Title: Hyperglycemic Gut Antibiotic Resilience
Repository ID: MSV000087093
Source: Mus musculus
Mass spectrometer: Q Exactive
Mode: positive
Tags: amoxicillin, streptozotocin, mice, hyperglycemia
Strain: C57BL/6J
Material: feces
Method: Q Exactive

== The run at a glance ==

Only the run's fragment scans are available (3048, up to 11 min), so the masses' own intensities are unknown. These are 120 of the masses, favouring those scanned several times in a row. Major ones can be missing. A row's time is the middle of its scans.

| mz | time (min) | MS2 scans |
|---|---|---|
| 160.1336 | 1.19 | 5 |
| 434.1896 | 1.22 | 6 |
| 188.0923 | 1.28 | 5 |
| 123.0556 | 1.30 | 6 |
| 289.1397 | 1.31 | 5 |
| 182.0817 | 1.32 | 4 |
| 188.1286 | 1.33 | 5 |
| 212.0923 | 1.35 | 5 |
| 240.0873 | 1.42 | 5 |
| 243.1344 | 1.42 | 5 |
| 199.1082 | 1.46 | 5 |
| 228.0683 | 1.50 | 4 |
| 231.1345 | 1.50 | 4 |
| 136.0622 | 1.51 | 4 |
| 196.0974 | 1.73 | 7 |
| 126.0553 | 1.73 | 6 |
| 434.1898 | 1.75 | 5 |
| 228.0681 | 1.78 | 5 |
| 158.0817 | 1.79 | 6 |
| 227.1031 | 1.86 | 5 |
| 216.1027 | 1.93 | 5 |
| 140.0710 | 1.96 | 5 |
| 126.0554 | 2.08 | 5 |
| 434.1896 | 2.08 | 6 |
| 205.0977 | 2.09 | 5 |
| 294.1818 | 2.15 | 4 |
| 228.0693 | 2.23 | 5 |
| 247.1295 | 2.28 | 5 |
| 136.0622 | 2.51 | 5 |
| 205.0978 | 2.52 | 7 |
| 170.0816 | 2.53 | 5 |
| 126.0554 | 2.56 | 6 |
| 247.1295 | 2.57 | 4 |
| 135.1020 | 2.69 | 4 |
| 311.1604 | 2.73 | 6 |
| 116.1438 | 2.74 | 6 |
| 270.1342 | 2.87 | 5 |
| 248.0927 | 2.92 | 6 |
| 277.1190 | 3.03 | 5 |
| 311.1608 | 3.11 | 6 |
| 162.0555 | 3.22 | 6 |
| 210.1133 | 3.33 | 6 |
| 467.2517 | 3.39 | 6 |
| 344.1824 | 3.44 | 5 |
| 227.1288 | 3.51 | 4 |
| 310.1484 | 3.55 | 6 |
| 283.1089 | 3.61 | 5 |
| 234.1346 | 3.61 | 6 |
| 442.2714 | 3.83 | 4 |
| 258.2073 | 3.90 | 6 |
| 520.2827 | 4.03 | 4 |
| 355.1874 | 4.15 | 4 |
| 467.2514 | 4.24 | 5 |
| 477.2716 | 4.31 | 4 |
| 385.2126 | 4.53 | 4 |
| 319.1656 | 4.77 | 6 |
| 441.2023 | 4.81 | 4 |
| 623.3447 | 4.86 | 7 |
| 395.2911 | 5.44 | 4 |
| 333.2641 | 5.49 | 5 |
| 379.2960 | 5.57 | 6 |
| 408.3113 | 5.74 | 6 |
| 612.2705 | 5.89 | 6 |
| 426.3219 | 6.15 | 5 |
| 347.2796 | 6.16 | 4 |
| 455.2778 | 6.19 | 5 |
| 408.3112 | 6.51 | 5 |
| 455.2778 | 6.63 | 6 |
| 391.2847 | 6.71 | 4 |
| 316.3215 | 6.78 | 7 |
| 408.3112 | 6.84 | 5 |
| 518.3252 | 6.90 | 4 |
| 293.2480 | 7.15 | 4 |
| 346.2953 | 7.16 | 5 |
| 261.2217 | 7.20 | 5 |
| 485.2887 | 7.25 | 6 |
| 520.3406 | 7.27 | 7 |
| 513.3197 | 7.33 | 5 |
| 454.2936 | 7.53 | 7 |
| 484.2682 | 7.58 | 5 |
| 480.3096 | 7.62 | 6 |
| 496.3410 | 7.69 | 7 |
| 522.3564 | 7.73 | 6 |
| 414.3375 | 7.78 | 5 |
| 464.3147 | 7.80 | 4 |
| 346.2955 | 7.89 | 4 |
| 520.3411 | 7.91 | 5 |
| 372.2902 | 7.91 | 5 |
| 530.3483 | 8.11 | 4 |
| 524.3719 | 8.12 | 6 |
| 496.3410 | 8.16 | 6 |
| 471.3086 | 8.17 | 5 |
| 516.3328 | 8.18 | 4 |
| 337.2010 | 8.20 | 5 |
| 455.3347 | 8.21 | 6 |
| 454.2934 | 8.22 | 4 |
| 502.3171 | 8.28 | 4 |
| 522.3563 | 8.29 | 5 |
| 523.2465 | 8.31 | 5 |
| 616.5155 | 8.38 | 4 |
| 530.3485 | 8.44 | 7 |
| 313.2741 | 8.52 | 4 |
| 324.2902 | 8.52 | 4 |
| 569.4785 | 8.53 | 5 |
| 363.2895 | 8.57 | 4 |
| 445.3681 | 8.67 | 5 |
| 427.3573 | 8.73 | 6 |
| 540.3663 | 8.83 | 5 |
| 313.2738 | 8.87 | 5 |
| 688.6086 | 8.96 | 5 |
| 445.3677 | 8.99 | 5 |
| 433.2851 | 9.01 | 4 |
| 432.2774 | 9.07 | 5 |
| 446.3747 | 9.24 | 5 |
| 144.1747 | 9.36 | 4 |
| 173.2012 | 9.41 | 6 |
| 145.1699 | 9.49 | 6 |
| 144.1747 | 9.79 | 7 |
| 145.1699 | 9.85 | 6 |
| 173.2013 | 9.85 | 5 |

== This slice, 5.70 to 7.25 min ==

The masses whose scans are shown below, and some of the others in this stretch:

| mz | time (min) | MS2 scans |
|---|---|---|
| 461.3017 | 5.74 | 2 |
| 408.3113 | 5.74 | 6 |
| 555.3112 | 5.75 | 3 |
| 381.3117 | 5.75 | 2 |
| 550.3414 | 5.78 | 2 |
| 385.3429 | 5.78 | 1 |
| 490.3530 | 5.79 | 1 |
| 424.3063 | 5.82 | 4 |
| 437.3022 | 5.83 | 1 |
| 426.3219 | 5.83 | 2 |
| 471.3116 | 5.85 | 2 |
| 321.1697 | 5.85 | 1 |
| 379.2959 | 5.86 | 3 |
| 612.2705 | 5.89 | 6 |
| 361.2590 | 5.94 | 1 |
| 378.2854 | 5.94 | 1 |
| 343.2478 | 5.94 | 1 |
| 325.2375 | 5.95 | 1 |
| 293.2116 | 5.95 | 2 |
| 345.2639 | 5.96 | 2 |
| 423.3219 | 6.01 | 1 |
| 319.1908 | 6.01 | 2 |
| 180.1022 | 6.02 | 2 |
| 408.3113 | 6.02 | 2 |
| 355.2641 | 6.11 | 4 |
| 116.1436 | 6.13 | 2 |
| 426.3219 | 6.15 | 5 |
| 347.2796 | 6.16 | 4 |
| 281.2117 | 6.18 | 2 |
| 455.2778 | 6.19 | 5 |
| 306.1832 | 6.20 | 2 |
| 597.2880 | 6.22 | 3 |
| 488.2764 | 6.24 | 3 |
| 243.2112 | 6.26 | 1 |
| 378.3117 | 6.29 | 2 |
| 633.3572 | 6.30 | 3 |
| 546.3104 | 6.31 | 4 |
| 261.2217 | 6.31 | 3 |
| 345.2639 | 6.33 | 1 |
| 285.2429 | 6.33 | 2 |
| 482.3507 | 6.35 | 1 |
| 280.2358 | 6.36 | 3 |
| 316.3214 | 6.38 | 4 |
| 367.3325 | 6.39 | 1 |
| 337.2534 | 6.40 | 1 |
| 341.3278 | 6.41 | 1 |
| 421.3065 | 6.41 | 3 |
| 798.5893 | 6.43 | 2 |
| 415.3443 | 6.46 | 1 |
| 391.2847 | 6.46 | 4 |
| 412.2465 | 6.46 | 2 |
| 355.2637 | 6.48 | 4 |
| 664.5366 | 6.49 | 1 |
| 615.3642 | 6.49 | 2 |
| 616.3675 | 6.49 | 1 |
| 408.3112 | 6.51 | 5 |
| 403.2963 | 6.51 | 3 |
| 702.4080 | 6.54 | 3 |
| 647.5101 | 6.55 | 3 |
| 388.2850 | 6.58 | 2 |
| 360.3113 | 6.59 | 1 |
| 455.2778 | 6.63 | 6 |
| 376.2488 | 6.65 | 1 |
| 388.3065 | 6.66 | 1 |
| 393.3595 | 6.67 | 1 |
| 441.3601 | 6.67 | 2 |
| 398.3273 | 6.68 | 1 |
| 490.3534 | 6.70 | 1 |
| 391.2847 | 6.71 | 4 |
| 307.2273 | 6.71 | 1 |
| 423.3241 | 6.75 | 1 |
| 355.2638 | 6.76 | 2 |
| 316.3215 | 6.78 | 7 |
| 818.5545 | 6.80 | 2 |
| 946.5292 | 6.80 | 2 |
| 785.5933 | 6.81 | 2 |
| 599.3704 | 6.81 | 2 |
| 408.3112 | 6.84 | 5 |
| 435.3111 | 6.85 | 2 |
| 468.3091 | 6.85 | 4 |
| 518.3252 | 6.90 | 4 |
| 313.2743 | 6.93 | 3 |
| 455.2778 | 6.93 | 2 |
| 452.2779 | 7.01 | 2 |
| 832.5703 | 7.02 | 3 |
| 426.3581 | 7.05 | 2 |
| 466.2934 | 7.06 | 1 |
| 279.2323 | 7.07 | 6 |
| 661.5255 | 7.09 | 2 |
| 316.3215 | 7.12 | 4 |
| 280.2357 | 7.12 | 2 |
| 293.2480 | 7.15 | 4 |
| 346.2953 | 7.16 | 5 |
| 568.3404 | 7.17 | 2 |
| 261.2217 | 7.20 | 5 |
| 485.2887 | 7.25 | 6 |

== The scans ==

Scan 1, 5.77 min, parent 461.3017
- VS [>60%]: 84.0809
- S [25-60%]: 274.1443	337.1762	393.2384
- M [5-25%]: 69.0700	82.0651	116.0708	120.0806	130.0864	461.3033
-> Composition C26H41N2O5+; not identified further. Confidence 0.98.
Peak assignments: 461.3033 = C26H41N2O5+ precursor; 393.2384 = C21H33N2O5+ (C5H8 lost); 337.1762 = C17H25N2O5+ (C9H16 lost); 274.1443 = C16H20NO3+ (C10H21NO2 lost); 130.0864 = C6H12NO2+; 120.0806 = C8H10N+; 116.0708 = C5H10NO2+; 84.0809 = C5H10N+; 82.0651 = C5H8N+; 69.0700 = C5H9+

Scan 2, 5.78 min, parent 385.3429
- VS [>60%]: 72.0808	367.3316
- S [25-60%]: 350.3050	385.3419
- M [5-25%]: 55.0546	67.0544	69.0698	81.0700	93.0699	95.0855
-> Likely formula C22H44N2O3 ([M+H]+, ion C22H45N2O3+). Confidence 0.99. Class: Fatty Acyls.
Peak assignments: 385.3419 = C22H45N2O3+ precursor; 367.3316 = C22H43N2O2+ (H2O lost); 350.3050 = C22H40NO2+ (H2O + NH3 lost); 95.0855 = C7H11+; 93.0699 = C7H9+; 81.0700 = C6H9+; 72.0808 = C4H10N+; 69.0698 = C5H9+; 67.0544 = C5H7+; 55.0546 = C4H7+

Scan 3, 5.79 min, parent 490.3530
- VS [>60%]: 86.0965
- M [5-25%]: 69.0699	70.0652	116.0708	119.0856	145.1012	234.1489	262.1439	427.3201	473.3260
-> Composition C29H48NO5+; not identified further. Confidence 0.97.
Peak assignments: 473.3260 = C29H45O5+ (NH3 lost); 427.3201 = C28H43O3+ (CH5NO2 lost); 262.1439 = C15H20NO3+; 234.1489 = C14H20NO2+; 145.1012 = C11H13+; 119.0856 = C9H11+; 69.0699 = C5H9+

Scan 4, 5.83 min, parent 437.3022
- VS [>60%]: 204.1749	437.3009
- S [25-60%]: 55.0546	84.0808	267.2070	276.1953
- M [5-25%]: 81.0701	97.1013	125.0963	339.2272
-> Likely formula C24H40N2O5 ([M+H]+, ion C24H41N2O5+). Confidence 0.87.
Peak assignments: 437.3009 = C24H41N2O5+ precursor; 339.2272 = C18H31N2O4+ (C6H10O lost); 276.1953 = C17H26NO2+ (C7H15NO3 lost); 267.2070 = C15H27N2O2+ (C9H14O3 lost); 204.1749 = C14H22N+; 125.0963 = C8H13O+; 97.1013 = C7H13+; 84.0808 = C5H10N+; 81.0701 = C6H9+; 55.0546 = C4H7+

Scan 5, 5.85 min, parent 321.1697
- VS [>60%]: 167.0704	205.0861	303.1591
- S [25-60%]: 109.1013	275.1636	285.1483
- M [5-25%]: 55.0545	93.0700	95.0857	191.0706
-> Composition C18H25O5+; not identified further. Confidence 0.93.
Peak assignments: 303.1591 = C18H23O4+ (H2O lost); 285.1483 = C18H21O3+ (2 H2O lost); 275.1636 = C17H23O3+ (CH2O2 lost); 205.0861 = C12H13O3+ (C6H12O2 lost); 191.0706 = C11H11O3+ (C7H14O2 lost); 167.0704 = C9H11O3+ (C9H14O2 lost); 109.1013 = C8H13+; 95.0857 = C7H11+; 93.0700 = C7H9+; 55.0545 = C4H7+

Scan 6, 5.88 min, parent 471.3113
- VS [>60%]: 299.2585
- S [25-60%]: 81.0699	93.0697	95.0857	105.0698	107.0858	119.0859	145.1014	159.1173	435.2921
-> Composition C29H43O5+; not identified further. Confidence 0.98.
Ranked candidates for C29H42O5 [M+H]+: C=C1CC2C(C)(CC1O)CC1OC(=O)C23CCC2(C)C4CC(O)C(=O)C(C)C4(C)CCC2C13C 0.09; C=C1C(O)C(O)CC2(C)C1CCC1(C)C2C2OC2C23OC(=O)C4(CCC(C)(C)CC42)CCC13C 0.08; C=C1CCC23CCC4(C)C5(C)CCC6C(C)(CO)C(O)CCC6(C)C5C5OC5C4(OC2=O)C3C1 0.08; 19alpha-19-Hydroxy-3,11-dioxo-12-ursen-28-oic acid, CC1CCC2(C(=O)O)CCC3C(=CC(=O)C4C3(C)CCC3C(C)(C)C(=O)CCC34C)C2C1(C)O 0.04; none of these 0.71
Peak assignments: 299.2585 = C18H35O3+ (C11H8O2 lost); 159.1173 = C12H15+; 145.1014 = C11H13+; 119.0859 = C9H11+; 107.0858 = C8H11+; 105.0698 = C8H9+; 95.0857 = C7H11+; 93.0697 = C7H9+; 81.0699 = C6H9+

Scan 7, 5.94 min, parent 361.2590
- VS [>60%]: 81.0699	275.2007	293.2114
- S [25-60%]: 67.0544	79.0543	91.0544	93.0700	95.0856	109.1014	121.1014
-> Likely formula C19H36O6 ([M+H]+, ion C19H37O6+). Confidence 0.98. Class: Fatty Acyls.
Peak assignments: 293.2114 = C18H29O3+; 275.2007 = C18H27O2+; 121.1014 = C9H13+; 109.1014 = C8H13+; 95.0856 = C7H11+; 93.0700 = C7H9+; 91.0544 = C7H7+; 81.0699 = C6H9+; 79.0543 = C6H7+; 67.0544 = C5H7+

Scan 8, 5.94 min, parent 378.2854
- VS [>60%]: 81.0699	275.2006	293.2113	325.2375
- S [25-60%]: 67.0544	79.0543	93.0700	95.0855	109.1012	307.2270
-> Appears at about the same time as scan 7, and together they fit one molecule, C19H36O6, as [M+H]+ there and [M+NH4]+ here. The ion is then C19H40NO6+.
Peak assignments: 325.2375 = C19H33O4+ (2 H2O + NH3 lost); 307.2270 = C19H31O3+; 293.2113 = C18H29O3+; 275.2006 = C18H27O2+; 109.1012 = C8H13+; 95.0855 = C7H11+; 93.0700 = C7H9+; 81.0699 = C6H9+; 79.0543 = C6H7+; 67.0544 = C5H7+

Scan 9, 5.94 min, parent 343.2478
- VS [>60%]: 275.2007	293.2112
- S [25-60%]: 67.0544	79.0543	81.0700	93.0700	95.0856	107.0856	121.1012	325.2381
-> Elutes with scan 7, and together they fit one molecule, C19H36O6, as [M+H]+ there and [M+H-H2O]+ here. The ion is then C19H35O5+.
Peak assignments: 325.2381 = C19H33O4+ (H2O lost); 293.2112 = C18H29O3+; 275.2007 = C18H27O2+; 121.1012 = C9H13+; 107.0856 = C8H11+; 95.0856 = C7H11+; 93.0700 = C7H9+; 81.0700 = C6H9+; 79.0543 = C6H7+; 67.0544 = C5H7+

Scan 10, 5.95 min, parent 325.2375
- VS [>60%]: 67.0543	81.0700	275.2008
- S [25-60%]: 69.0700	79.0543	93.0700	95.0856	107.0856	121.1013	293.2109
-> Elutes with scan 7, and together they fit one molecule, C19H36O6, as [M+H]+ there and [M+H-2H2O]+ here. The ion is then C19H33O4+.
Peak assignments: 293.2109 = C18H29O3+ (CH4O lost); 275.2008 = C18H27O2+; 121.1013 = C9H13+; 107.0856 = C8H11+; 95.0856 = C7H11+; 93.0700 = C7H9+; 81.0700 = C6H9+; 79.0543 = C6H7+; 69.0700 = C5H9+; 67.0543 = C5H7+

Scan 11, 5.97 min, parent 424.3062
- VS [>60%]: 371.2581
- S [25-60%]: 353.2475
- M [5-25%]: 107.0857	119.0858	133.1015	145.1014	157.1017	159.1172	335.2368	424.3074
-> Neutral formula C24H38O5 ([M+NH4]+); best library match 3-Dehydrocholic acid, SMILES C1(=O)CCC2(C)C(C1)CC(O)C1C2CC(O)C2(C)C(C(C)CCC(=O)O)CCC12. (Lipids and lipid-like molecules / Steroids and steroid derivatives).
Peak assignments: 424.3074 = C24H42NO5+ precursor; 371.2581 = C24H35O3+ (2 H2O + NH3 lost); 353.2475 = C24H33O2+; 335.2368 = C24H31O+; 159.1172 = C12H15+; 157.1017 = C12H13+; 145.1014 = C11H13+; 133.1015 = C10H13+; 119.0858 = C9H11+; 107.0857 = C8H11+

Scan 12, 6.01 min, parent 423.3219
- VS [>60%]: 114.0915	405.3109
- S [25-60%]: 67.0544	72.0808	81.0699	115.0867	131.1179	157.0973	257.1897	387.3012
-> Likely formula C24H42N2O4 ([M+H]+, ion C24H43N2O4+). Confidence 0.85.
Peak assignments: 405.3109 = C24H41N2O3+ (H2O lost); 387.3012 = C24H39N2O2+ (2 H2O lost); 157.0973 = C7H13N2O2+; 131.1179 = C6H15N2O+; 115.0867 = C5H11N2O+; 114.0915 = C6H12NO+; 81.0699 = C6H9+; 72.0808 = C4H10N+; 67.0544 = C5H7+

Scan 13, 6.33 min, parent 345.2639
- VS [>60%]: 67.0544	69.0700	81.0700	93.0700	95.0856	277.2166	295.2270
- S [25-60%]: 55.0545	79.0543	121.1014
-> Level 3: related to FA 18:1;O2, with +CH2O (+30.0106 Da). So [M+H]+ of C19H36O5. The link is tentative.
Peak assignments: 121.1014 = C9H13+; 95.0856 = C7H11+; 93.0700 = C7H9+; 81.0700 = C6H9+; 79.0543 = C6H7+; 69.0700 = C5H9+; 67.0544 = C5H7+; 55.0545 = C4H7+

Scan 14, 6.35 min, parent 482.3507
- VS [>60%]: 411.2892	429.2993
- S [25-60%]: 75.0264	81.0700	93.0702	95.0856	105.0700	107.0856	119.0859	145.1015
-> Likely formula C27H44O6 ([M+NH4]+, ion C27H48NO6+). Confidence 0.94. Class: Steroids and steroid derivatives.
Ranked candidates for C27H44O6 [M+NH4]+: CC(C(=O)O)C(=O)CCC(C)C1CCC2C3C(O)CC4CC(O)CCC4(C)C3CC(O)C12C (in silico) 0.08; CC(CC=CC(CO)C(=O)O)C1CCC2C3C(O)CC4CC(O)CCC4(C)C3CC(O)C12C 0.06; CC(CCC(O)(O)C(C)C(=O)O)C1CCC2C3C(O)C=C4CC(O)CCC4(C)C3CCC12C 0.03; none of these 0.83
Peak assignments: 429.2993 = C27H41O4+ (2 H2O + NH3 lost); 411.2892 = C27H39O3+; 145.1015 = C11H13+; 119.0859 = C9H11+; 107.0856 = C8H11+; 105.0700 = C8H9+; 95.0856 = C7H11+; 93.0702 = C7H9+; 81.0700 = C6H9+

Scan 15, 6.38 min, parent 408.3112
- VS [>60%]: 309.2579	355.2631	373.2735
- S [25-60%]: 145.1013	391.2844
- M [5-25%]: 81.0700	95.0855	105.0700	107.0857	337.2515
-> 12-Ketolithocholic acid, C24H38O4, [M+NH4]+, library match (level 2). SMILES CC(CCC(=O)O)C1CCC2C3CCC4CC(O)CCC4(C)C3CC(=O)C12C. (Lipids and lipid-like molecules / Steroids and steroid derivatives).
Peak assignments: 391.2844 = C24H39O4+ (NH3 lost); 373.2735 = C24H37O3+ (H2O + NH3 lost); 355.2631 = C24H35O2+ (2 H2O + NH3 lost); 309.2579 = C23H33+; 145.1013 = C11H13+; 107.0857 = C8H11+; 105.0700 = C8H9+; 95.0855 = C7H11+; 81.0700 = C6H9+

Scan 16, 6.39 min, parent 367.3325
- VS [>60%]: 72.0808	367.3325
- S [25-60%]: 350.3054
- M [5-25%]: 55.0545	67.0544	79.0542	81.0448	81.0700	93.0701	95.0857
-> Likely formula C22H42N2O2 ([M+H]+, ion C22H43N2O2+). Confidence 0.92.
Peak assignments: 367.3325 = C22H43N2O2+ precursor; 350.3054 = C22H40NO2+ (NH3 lost); 95.0857 = C7H11+; 93.0701 = C7H9+; 81.0700 = C6H9+; 81.0448 = C4H5N2+; 79.0542 = C6H7+; 72.0808 = C4H10N+; 67.0544 = C5H7+; 55.0545 = C4H7+

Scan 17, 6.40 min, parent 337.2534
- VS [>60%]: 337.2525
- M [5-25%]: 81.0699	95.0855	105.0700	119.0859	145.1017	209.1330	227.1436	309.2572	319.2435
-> Neutral losses: H2O to 319.2435, CO to 309.2572. Small ions: 145.1017 C11H13+, 119.0859 C9H11+, 105.0700 C8H9+, 95.0855 C7H11+, 81.0699 C6H9+.

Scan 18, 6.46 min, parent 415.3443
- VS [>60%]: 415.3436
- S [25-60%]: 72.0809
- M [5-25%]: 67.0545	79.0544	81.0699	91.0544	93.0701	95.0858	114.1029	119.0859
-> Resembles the [M+H]+ spectrum of FA 20:5 amide of arginine (m/z 459.3330); the precursor differs by -CO2. Formula C25H42N4O, [M+H]+. Treat the relationship as a lead only.
Peak assignments: 415.3436 = C25H43N4O+ precursor; 119.0859 = C9H11+; 114.1029 = C5H12N3+; 95.0858 = C7H11+; 93.0701 = C7H9+; 91.0544 = C7H7+; 81.0699 = C6H9+; 79.0544 = C6H7+; 72.0809 = C4H10N+; 67.0545 = C5H7+

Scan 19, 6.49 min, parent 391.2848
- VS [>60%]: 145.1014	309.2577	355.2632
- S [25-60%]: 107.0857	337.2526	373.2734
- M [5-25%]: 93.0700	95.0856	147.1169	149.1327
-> Comes out with scan 15, and together they fit one molecule, C24H38O4, as [M+NH4]+ there and [M+H]+ here. Putatively 12-Ketolithocholic acid (C24H38O4, [M+H]+): CC(CCC(=O)O)C1CCC2C3CCC4CC(O)CCC4(C)C3CC(=O)C12C. (Steroids and steroid derivatives).
Peak assignments: 373.2734 = C24H37O3+ (H2O lost); 355.2632 = C24H35O2+ (2 H2O lost); 337.2526 = C24H33O+ (3 H2O lost); 309.2577 = C23H33+; 149.1327 = C11H17+; 147.1169 = C11H15+; 145.1014 = C11H13+; 107.0857 = C8H11+; 95.0856 = C7H11+; 93.0700 = C7H9+

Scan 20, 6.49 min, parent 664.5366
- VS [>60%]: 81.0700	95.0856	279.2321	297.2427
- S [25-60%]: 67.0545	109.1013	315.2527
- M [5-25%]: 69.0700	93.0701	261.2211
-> Likely formula C36H70O9 ([M+NH4]+, ion C36H74NO9+). Confidence 0.96. Class: Fatty Acyls.
Peak assignments: 315.2527 = C18H35O4+; 297.2427 = C18H33O3+; 279.2321 = C18H31O2+; 261.2211 = C18H29O+; 109.1013 = C8H13+; 95.0856 = C7H11+; 93.0701 = C7H9+; 81.0700 = C6H9+; 69.0700 = C5H9+; 67.0545 = C5H7+

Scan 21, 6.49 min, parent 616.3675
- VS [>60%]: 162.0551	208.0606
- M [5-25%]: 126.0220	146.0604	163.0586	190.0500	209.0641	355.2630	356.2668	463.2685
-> No annotation.

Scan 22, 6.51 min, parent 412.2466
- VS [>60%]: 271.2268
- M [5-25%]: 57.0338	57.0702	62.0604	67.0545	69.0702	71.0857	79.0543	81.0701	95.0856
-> LPE 13:0, C18H38NO7P, [M+H]+; lysophosphatidylethanolamine by its class-specific fragments. The spectrum gives chain length, not branching or attachment site.
Peak assignments: 271.2268 = C16H31O3+ (C2H8NO4P lost); 95.0856 = C7H11+; 81.0701 = C6H9+; 79.0543 = C6H7+; 71.0857 = C5H11+; 69.0702 = C5H9+; 67.0545 = C5H7+; 62.0604 = C2H8NO+; 57.0702 = C4H9+; 57.0338 = C3H5O+

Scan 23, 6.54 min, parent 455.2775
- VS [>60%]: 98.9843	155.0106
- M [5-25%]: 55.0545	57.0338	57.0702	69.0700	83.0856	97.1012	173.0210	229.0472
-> Composition C21H44O8P+; not identified further. Confidence 0.98. Class: Glycerophospholipids.
Peak assignments: 229.0472 = C6H14O7P+; 173.0210 = C3H10O6P+; 155.0106 = C3H8O5P+; 98.9843 = H4O4P+; 97.1012 = C7H13+; 83.0856 = C6H11+; 69.0700 = C5H9+; 57.0702 = C4H9+; 57.0338 = C3H5O+; 55.0545 = C4H7+

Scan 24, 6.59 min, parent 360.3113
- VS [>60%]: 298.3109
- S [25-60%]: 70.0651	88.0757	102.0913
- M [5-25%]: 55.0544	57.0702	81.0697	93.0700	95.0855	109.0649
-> Composition C20H42NO4+; not identified further. Confidence 0.98.
Peak assignments: 298.3109 = C19H40NO+ (CH2O3 lost); 109.0649 = C7H9O+; 95.0855 = C7H11+; 93.0700 = C7H9+; 81.0697 = C6H9+; 57.0702 = C4H9+; 55.0544 = C4H7+

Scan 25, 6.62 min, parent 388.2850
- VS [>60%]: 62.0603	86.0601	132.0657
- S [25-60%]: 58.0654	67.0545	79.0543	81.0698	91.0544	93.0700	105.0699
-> Composition C24H38NO3+; not identified further. Confidence 0.92.
Peak assignments: 132.0657 = C5H10NO3+; 105.0699 = C8H9+; 93.0700 = C7H9+; 91.0544 = C7H7+; 86.0601 = C4H8NO+; 81.0698 = C6H9+; 79.0543 = C6H7+; 67.0545 = C5H7+; 62.0603 = C2H8NO+; 58.0654 = C3H8N+

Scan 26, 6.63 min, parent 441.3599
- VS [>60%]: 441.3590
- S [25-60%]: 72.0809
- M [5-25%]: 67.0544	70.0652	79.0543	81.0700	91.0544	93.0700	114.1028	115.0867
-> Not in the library, but it fragments like FA 22:6 amide of arginine offset by -43.9898 = -CO2. Formula C27H44N4O, [M+H]+. The formula is firmer than the structure.
Peak assignments: 441.3590 = C27H45N4O+ precursor; 115.0867 = C5H11N2O+; 114.1028 = C5H12N3+; 93.0700 = C7H9+; 91.0544 = C7H7+; 81.0700 = C6H9+; 79.0543 = C6H7+; 72.0809 = C4H10N+; 70.0652 = C4H8N+; 67.0544 = C5H7+

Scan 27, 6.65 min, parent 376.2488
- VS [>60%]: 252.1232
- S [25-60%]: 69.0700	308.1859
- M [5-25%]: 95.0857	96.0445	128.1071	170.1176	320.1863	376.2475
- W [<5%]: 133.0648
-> Composition C22H34NO4+; not identified further. Confidence 0.97.
Peak assignments: 376.2475 = C22H34NO4+ precursor; 320.1863 = C18H26NO4+ (C4H8 lost); 308.1859 = C17H26NO4+ (C5H8 lost); 252.1232 = C13H18NO4+ (C9H16 lost); 170.1176 = C9H16NO2+; 133.0648 = C9H9O+; 128.1071 = C7H14NO+; 96.0445 = C5H6NO+; 95.0857 = C7H11+; 69.0700 = C5H9+

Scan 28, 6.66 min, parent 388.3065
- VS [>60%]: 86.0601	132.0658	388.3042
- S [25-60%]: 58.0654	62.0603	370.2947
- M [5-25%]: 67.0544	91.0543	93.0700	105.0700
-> Best ion formula, uncertain: C21H42NO5+. Confidence 0.59.
Ranked candidates for C21H41NO5 [M+H]+: Mycestericin F, CCCCCCC(=O)CCCCCCCCCCC(O)C(N)(CO)C(=O)O 0.17; none of these 0.83
Peak assignments: 388.3042 = C21H42NO5+ precursor; 370.2947 = C21H40NO4+ (H2O lost); 132.0658 = C5H10NO3+; 105.0700 = C8H9+; 93.0700 = C7H9+; 91.0543 = C7H7+; 86.0601 = C4H8NO+; 67.0544 = C5H7+; 62.0603 = C2H8NO+; 58.0654 = C3H8N+

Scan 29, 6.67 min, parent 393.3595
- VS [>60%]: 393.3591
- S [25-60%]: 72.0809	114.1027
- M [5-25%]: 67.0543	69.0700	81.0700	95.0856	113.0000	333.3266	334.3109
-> Likely formula C23H44N4O ([M+H]+, ion C23H45N4O+). Confidence 0.89.
Peak assignments: 393.3591 = C23H45N4O+ precursor; 334.3109 = C22H40NO+ (CH5N3 lost); 333.3266 = C22H41N2+ (CH4N2O lost); 114.1027 = C5H12N3+; 95.0856 = C7H11+; 81.0700 = C6H9+; 72.0809 = C4H10N+; 69.0700 = C5H9+; 67.0543 = C5H7+

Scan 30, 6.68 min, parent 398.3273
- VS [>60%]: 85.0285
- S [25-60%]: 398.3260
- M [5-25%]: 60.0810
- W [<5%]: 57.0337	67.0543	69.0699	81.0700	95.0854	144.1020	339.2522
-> Level 3: CAR 16:1 | C23H43NO4 | [M+H]+.
Peak assignments: 398.3260 = C23H44NO4+ precursor; 85.0285 = C4H5O2+; 60.0810 = C3H10N+

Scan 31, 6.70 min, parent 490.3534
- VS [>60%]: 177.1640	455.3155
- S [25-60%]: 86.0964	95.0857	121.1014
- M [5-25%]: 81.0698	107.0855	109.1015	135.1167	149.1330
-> Composition C29H48NO5+; not identified further. Confidence 1.00.
Peak assignments: 455.3155 = C29H43O4+ (H2O + NH3 lost); 177.1640 = C13H21+; 149.1330 = C11H17+; 135.1167 = C10H15+; 121.1014 = C9H13+; 109.1015 = C8H13+; 107.0855 = C8H11+; 95.0857 = C7H11+; 81.0698 = C6H9+

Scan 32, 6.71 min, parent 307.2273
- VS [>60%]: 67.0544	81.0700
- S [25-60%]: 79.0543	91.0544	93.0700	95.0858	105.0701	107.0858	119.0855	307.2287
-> Composition C19H31O3+; not identified further. Confidence 1.00.
Peak assignments: 307.2287 = C19H31O3+ precursor; 119.0855 = C9H11+ (C10H20O3 lost); 107.0858 = C8H11+; 105.0701 = C8H9+; 95.0858 = C7H11+; 93.0700 = C7H9+; 91.0544 = C7H7+; 81.0700 = C6H9+; 79.0543 = C6H7+; 67.0544 = C5H7+

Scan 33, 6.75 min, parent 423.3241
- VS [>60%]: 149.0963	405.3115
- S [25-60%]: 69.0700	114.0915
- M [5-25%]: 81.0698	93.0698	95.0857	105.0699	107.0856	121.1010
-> Composition C24H43N2O4+; not identified further. Confidence 0.92.
Peak assignments: 405.3115 = C24H41N2O3+ (H2O lost); 149.0963 = C10H13O+; 121.1010 = C9H13+; 114.0915 = C6H12NO+; 107.0856 = C8H11+; 105.0699 = C8H9+; 95.0857 = C7H11+; 93.0698 = C7H9+; 81.0698 = C6H9+; 69.0700 = C5H9+

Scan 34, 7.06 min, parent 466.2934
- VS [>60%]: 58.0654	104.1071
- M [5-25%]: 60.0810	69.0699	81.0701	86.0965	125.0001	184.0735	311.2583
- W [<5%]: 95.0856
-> Tentatively the lipid LPC 14:1 (C22H44NO7P, [M+H]+). Confidence 0.84.
Peak assignments: 311.2583 = C19H35O3+ (C3H10NO4P lost); 184.0735 = C5H15NO4P+; 125.0001 = C2H6O4P+; 104.1071 = C5H14NO+; 95.0856 = C7H11+; 86.0965 = C5H12N+; 81.0701 = C6H9+; 69.0699 = C5H9+; 60.0810 = C3H10N+; 58.0654 = C3H8N+

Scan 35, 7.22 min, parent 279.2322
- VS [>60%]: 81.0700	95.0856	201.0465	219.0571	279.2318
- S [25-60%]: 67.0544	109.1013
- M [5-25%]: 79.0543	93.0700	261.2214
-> Composition C18H31O2+; not identified further. Confidence 1.00.
Peak assignments: 279.2318 = C18H31O2+ precursor; 261.2214 = C18H29O+ (H2O lost); 109.1013 = C8H13+ (C10H18O2 lost); 95.0856 = C7H11+ (C11H20O2 lost); 93.0700 = C7H9+ (C11H22O2 lost); 81.0700 = C6H9+ (C12H22O2 lost); 79.0543 = C6H7+; 67.0544 = C5H7+

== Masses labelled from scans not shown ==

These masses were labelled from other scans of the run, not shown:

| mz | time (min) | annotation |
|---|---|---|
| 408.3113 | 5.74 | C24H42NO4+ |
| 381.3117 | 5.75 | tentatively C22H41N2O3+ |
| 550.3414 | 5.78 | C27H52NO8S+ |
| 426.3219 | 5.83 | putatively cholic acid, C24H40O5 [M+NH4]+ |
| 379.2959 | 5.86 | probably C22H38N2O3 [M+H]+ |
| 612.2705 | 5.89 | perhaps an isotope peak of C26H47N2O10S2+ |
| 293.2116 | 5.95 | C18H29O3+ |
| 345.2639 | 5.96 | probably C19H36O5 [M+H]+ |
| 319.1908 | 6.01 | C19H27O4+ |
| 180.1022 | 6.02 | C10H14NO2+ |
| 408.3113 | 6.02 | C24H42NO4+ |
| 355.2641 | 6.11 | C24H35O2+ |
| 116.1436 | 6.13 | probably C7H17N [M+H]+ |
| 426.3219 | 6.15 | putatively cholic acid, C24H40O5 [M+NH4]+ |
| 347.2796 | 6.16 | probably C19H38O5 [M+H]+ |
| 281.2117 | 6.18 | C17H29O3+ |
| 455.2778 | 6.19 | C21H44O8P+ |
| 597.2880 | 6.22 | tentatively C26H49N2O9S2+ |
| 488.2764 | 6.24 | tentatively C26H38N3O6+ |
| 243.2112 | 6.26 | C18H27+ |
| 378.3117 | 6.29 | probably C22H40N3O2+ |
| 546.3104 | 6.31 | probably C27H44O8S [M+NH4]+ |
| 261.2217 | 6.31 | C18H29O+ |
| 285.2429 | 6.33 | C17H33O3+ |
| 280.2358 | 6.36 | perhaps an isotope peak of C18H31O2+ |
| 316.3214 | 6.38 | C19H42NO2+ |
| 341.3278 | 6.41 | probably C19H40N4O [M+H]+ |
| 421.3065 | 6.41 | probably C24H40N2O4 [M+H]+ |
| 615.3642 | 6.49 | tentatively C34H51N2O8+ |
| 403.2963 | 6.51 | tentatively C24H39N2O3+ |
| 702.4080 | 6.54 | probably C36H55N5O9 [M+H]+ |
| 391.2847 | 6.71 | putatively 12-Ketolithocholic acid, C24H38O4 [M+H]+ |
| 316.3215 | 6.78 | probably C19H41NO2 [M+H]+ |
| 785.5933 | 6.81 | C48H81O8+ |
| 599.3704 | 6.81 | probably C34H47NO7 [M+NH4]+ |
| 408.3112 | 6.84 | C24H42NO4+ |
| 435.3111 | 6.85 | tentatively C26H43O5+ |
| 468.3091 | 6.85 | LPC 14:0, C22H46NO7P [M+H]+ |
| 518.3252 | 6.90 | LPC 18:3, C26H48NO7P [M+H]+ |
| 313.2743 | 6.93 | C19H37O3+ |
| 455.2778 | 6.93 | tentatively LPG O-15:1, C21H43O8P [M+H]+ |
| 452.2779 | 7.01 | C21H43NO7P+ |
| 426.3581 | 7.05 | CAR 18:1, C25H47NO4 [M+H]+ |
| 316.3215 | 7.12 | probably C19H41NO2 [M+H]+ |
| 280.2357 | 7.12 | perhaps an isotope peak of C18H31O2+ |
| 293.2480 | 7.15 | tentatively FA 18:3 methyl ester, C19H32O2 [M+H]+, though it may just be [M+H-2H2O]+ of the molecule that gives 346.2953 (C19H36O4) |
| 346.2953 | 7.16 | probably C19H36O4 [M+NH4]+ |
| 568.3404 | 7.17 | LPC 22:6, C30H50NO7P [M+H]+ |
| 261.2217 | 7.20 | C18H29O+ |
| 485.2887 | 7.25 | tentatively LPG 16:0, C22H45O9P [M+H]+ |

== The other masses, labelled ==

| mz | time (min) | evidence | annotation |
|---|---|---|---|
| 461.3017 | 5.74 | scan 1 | C26H41N2O5+ |
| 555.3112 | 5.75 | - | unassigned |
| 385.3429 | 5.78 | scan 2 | probably C22H44N2O3 [M+H]+ |
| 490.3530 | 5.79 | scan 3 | C29H48NO5+ |
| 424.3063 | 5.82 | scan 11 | putatively 3-Dehydrocholic acid, C24H38O5 [M+NH4]+ |
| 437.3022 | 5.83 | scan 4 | probably C24H40N2O5 [M+H]+ |
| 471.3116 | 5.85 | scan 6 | C29H43O5+ |
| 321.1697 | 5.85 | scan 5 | C18H25O5+ |
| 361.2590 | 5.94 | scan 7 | probably C19H36O6 [M+H]+ |
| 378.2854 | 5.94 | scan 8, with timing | probably [M+NH4]+ of the molecule that gives 361.2590 (C19H36O6) |
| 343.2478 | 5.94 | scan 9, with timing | probably [M+H-H2O]+ of the molecule that gives 361.2590 (C19H36O6) |
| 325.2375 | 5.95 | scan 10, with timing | probably [M+H-2H2O]+ of the molecule that gives 361.2590 (C19H36O6) |
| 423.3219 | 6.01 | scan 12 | probably C24H42N2O4 [M+H]+ |
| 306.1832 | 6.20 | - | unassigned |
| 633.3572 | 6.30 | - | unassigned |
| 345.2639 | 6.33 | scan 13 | probably C19H36O5 [M+H]+ |
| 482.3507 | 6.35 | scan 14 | probably C27H44O6 [M+NH4]+ |
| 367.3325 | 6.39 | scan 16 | probably C22H42N2O2 [M+H]+ |
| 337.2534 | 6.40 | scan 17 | unassigned |
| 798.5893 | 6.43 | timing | probably [2M+NH4]+ of the molecule that gives 391.2847 (putatively 12-Ketolithocholic acid) |
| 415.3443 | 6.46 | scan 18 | probably C25H42N4O [M+H]+ |
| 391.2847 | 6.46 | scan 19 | putatively 12-Ketolithocholic acid, C24H38O4 [M+H]+ |
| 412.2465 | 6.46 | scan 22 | LPE 13:0, C18H38NO7P [M+H]+ |
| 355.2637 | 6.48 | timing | probably [M+H-2H2O]+ of the molecule that gives 391.2847 (putatively 12-Ketolithocholic acid) |
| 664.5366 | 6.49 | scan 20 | probably C36H70O9 [M+NH4]+ |
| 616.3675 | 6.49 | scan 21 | unassigned |
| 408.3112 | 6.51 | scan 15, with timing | probably [M+NH4]+ of the molecule that gives 391.2847 (putatively 12-Ketolithocholic acid) |
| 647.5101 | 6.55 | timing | probably [M+H]+ of the molecule that gives 664.5366 (C36H70O9) |
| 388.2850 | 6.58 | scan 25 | C24H38NO3+ |
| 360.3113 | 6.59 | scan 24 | C20H42NO4+ |
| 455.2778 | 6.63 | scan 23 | C21H44O8P+ |
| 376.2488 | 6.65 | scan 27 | C22H34NO4+ |
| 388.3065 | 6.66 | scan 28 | tentatively C21H42NO5+ |
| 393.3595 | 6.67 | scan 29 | probably C23H44N4O [M+H]+ |
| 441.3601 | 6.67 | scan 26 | probably C27H44N4O [M+H]+ |
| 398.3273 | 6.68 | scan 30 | CAR 16:1, C23H43NO4 [M+H]+ |
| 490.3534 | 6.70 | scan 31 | C29H48NO5+ |
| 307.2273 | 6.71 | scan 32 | C19H31O3+ |
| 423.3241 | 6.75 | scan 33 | C24H43N2O4+ |
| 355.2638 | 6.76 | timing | probably [M+H-2H2O]+ of the molecule that gives 391.2847 (putatively 12-Ketolithocholic acid) |
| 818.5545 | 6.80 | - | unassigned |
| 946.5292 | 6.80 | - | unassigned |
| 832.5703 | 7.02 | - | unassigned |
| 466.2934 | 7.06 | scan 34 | tentatively LPC 14:1, C22H44NO7P [M+H]+ |
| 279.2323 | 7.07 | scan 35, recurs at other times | C18H31O2+ (perhaps background, or a peak's tail) |
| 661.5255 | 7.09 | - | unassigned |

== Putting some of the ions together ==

- At 5.94 min, 4 masses probably come from one molecule, C19H36O6: 361.2590 [M+H]+, 378.2854 [M+NH4]+, 343.2478 [M+H-H2O]+ and 325.2375 [M+H-2H2O]+.
- At 6.46 min, 4 masses probably come from one molecule, putatively 12-Ketolithocholic acid (C24H38O4): 391.2847 [M+H]+, 408.3112 [M+NH4]+, 355.2637 [M+H-2H2O]+ and 798.5893 [2M+NH4]+.
- At 6.49 min, 2 masses probably come from one molecule, C36H70O9: 664.5366 [M+NH4]+ and 647.5101 [M+H]+.
- At 6.71 min, 2 masses probably come from one molecule, putatively 12-Ketolithocholic acid (C24H38O4): 391.2847 [M+H]+ and 355.2638 [M+H-2H2O]+.